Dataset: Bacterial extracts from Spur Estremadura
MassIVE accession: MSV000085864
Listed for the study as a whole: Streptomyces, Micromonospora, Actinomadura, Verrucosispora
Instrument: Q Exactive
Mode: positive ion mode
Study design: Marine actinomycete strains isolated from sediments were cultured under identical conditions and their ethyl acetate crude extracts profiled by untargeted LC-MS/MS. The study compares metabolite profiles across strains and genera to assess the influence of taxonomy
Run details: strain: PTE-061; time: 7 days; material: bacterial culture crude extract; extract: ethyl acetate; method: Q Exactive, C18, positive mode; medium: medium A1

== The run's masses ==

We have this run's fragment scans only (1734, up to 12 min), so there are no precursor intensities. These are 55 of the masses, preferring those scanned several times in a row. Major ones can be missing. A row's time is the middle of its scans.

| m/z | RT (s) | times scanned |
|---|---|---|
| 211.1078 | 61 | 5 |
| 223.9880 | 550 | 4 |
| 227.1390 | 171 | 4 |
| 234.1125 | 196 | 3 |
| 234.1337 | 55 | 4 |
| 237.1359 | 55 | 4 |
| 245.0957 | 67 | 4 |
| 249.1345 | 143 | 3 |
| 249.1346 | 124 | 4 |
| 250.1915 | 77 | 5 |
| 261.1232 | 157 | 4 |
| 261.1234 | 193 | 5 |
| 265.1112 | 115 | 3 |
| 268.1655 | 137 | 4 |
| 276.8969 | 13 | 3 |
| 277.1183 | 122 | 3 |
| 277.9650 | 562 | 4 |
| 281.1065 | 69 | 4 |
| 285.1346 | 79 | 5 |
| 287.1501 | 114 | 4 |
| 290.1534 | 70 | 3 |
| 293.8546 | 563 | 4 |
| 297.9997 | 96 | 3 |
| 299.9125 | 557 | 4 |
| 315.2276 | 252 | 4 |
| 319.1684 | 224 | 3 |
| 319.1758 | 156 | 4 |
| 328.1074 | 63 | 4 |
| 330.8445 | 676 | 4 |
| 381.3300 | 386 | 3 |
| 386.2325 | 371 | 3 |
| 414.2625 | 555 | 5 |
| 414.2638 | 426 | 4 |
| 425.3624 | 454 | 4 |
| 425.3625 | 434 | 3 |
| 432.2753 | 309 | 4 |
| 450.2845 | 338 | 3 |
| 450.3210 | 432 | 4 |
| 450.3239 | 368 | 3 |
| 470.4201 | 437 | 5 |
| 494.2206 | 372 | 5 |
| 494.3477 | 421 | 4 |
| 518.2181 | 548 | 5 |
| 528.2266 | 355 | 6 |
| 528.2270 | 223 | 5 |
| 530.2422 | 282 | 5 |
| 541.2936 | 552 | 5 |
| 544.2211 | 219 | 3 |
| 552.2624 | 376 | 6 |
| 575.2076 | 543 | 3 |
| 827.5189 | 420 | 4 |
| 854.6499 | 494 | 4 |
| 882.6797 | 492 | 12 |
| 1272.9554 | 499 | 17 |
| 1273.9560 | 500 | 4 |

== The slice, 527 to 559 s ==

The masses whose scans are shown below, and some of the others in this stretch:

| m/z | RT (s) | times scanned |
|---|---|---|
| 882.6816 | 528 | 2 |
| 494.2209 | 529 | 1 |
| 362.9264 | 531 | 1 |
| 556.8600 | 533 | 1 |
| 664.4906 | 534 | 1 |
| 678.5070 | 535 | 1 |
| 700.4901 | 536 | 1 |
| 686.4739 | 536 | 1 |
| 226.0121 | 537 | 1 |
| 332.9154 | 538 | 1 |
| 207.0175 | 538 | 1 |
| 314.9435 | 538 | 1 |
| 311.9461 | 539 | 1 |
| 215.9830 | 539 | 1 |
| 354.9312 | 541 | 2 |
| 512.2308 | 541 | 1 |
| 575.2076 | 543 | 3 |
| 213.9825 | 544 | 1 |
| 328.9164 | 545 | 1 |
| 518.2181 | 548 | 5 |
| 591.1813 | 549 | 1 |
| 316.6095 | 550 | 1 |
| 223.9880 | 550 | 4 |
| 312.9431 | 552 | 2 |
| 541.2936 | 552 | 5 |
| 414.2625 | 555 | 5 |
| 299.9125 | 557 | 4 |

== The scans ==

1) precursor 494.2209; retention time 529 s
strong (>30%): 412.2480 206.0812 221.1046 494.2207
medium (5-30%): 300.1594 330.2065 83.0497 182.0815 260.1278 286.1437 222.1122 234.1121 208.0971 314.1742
Candidate ion formulas, none certain: C25H36NO7S+, score 0.76. Assuming C25H36NO7S+: peaks explained: 412.2480 C25H34NO4+, 330.2065 C20H28NO3+, 314.1742 C19H24NO3+, 300.1594 C18H22NO3+, 286.1437 C17H20NO3+, 260.1278 C15H18NO3+, 234.1121 C13H16NO3+, 222.1122 C12H16NO3+, 208.0971 C11H14NO3+, 206.0812 C11H12NO3+, 182.0815 C9H12NO3+, 83.0497 C5H7O+. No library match.

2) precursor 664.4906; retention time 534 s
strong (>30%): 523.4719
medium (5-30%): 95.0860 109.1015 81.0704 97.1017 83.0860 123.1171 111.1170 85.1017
[M+H]+ of PE 30:0, C35H70NO8P (rule-based lipid annotation). Sum composition; the individual chains are not resolved.
Peaks:
  523.4719 = C33H63O4+
  123.1171 = C9H15+
  111.1170 = C8H15+
  109.1015 = C8H13+
  97.1017 = C7H13+
  95.0860 = C7H11+
  85.1017 = C6H13+
  83.0860 = C6H11+
  81.0704 = C6H9+

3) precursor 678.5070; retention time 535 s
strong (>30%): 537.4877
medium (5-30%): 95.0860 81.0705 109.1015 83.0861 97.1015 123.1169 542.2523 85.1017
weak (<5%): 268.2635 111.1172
Level 3: PE 31:0 | C36H72NO8P | [M+H]+. Sum composition; the individual chains are not resolved.
Peaks:
  537.4877 = C34H65O4+
  268.2635 = C17H34NO+
  123.1169 = C9H15+
  111.1172 = C8H15+
  109.1015 = C8H13+
  97.1015 = C7H13+
  95.0860 = C7H11+
  85.1017 = C6H13+
  83.0861 = C6H11+
  81.0705 = C6H9+

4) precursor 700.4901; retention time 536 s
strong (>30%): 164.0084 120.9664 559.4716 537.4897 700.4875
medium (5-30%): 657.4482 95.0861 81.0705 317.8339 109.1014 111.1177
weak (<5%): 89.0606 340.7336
Comes out with scan 3, and the two masses fit one molecule, C36H72NO8P, as [M+H]+ there and [M+Na]+ here. So this ion is probably C36H72NNaO8P+.
Peaks:
  700.4875 = precursor
  657.4482 = C34H67NaO8P+ loss of C2H5N
  559.4716 = C34H64NaO4+
  537.4897 = C34H65O4+
  164.0084 = C2H8NNaO4P+
  111.1177 = C8H15+
  109.1014 = C8H13+
  95.0861 = C7H11+
  81.0705 = C6H9+

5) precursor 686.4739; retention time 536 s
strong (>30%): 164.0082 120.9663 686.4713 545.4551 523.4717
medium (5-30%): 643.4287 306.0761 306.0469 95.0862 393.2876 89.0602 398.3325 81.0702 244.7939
Elutes with scan 2, and together they fit one molecule, C35H70NO8P, as [M+H]+ there and [M+Na]+ here. The ion is then C35H70NNaO8P+.
Peaks:
  686.4713 = precursor
  643.4287 = C33H65NaO8P+ loss of C2H5N
  545.4551 = C33H62NaO4+
  164.0082 = C2H8NNaO4P+
  95.0862 = C7H11+
  81.0702 = C6H9+

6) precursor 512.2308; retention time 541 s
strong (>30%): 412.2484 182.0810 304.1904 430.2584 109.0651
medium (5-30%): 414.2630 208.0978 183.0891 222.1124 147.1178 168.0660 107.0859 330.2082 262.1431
Candidate ion formulas, none certain: C25H38NO8S+, score 0.76. Assuming C25H38NO8S+: fragment formulas: 430.2584 C25H36NO5+, 414.2630 C25H36NO4+, 412.2484 C25H34NO4+, 304.1904 C18H26NO3+, 262.1431 C15H20NO3+, 222.1124 C12H16NO3+, 208.0978 C11H14NO3+, 182.0810 C9H12NO3+, 168.0660 C8H10NO3+, 147.1178 C11H15+, 109.0651 C7H9O+, 107.0859 C8H11+. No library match.

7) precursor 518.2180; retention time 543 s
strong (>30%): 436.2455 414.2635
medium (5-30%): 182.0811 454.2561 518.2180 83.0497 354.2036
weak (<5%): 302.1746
Likely formula C25H37NO7S ([M+Na]+, ion C25H37NNaO7S+). (p = 0.83).
Peaks:
  518.2180 = precursor
  454.2561 = C25H37NNaO5+ loss of O2S
  436.2455 = C25H35NNaO4+ loss of H2O3S
  354.2036 = C20H29NNaO3+
  302.1746 = C18H24NO3+
  182.0811 = C9H12NO3+
  83.0497 = C5H7O+

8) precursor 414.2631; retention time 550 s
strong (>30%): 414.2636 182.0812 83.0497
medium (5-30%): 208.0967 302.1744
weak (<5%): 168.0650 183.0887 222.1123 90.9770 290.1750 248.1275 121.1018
Ion formula C25H36NO4+; adduct and structure open. (p = 1.00). Likely class: Prenol lipids.
Peaks:
  414.2636 = precursor
  302.1744 = C18H24NO3+
  290.1750 = C17H24NO3+
  248.1275 = C14H18NO3+
  222.1123 = C12H16NO3+
  208.0967 = C11H14NO3+
  182.0812 = C9H12NO3+
  168.0650 = C8H10NO3+
  121.1018 = C9H13+
  83.0497 = C5H7O+

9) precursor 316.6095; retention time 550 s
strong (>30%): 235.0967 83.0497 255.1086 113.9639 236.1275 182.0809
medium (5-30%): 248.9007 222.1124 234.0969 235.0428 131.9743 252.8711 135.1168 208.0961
By mass alone: 83.0497 C5H7O+. Formula: undetermined. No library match.

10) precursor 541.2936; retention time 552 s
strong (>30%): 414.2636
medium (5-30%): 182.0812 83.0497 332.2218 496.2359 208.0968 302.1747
Candidate ion formulas, none certain: C27H45N2O7S+, score 0.65. Assuming C27H45N2O7S+: fragment formulas: 496.2359 C25H38NO7S+, 414.2636 C25H36NO4+, 332.2218 C20H30NO3+, 302.1747 C18H24NO3+, 208.0968 C11H14NO3+, 182.0812 C9H12NO3+, 83.0497 C5H7O+. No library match.

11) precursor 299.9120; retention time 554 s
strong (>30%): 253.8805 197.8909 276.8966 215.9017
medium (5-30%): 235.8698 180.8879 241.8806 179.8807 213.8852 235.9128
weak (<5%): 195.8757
Likely inorganic or metal-containing ion. (p = 0.80)

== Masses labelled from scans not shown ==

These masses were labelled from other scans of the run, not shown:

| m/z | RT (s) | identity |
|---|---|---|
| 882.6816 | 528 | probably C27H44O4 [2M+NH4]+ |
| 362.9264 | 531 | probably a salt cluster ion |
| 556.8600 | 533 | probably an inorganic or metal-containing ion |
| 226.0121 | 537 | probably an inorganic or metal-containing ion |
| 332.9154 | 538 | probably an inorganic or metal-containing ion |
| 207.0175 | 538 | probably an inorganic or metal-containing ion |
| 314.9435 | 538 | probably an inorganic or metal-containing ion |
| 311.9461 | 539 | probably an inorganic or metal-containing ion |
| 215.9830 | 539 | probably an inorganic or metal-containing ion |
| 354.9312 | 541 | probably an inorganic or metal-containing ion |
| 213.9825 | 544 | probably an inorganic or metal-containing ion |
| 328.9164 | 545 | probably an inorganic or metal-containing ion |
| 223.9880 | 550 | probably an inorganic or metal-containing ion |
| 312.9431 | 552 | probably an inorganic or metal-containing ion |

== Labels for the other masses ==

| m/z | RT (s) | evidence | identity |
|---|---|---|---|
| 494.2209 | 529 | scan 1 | unlabelled |
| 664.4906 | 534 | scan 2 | PE 30:0, C35H70NO8P [M+H]+ |
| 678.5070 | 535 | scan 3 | PE 31:0, C36H72NO8P [M+H]+ |
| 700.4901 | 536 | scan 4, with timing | probably [M+Na]+ of the molecule that gives 678.5070 (PE 31:0) |
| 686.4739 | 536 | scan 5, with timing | probably [M+Na]+ of the molecule that gives 664.4906 (PE 30:0) |
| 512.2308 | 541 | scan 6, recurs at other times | unlabelled (perhaps background, or a peak's tail) |
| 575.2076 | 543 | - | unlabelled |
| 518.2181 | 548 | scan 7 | probably C25H37NO7S [M+Na]+ |
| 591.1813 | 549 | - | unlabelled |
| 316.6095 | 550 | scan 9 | unlabelled |
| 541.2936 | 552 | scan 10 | unlabelled |
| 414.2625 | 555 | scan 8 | C25H36NO4+ |
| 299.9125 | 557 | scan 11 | probably an inorganic or metal-containing ion |

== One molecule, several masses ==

- At 534 s, 2 masses probably come from one molecule, PE 30:0 (C35H70NO8P): 664.4906 [M+H]+ and 686.4739 [M+Na]+.
- At 535 s, 2 masses probably come from one molecule, PE 31:0 (C36H72NO8P): 678.5070 [M+H]+ and 700.4901 [M+Na]+.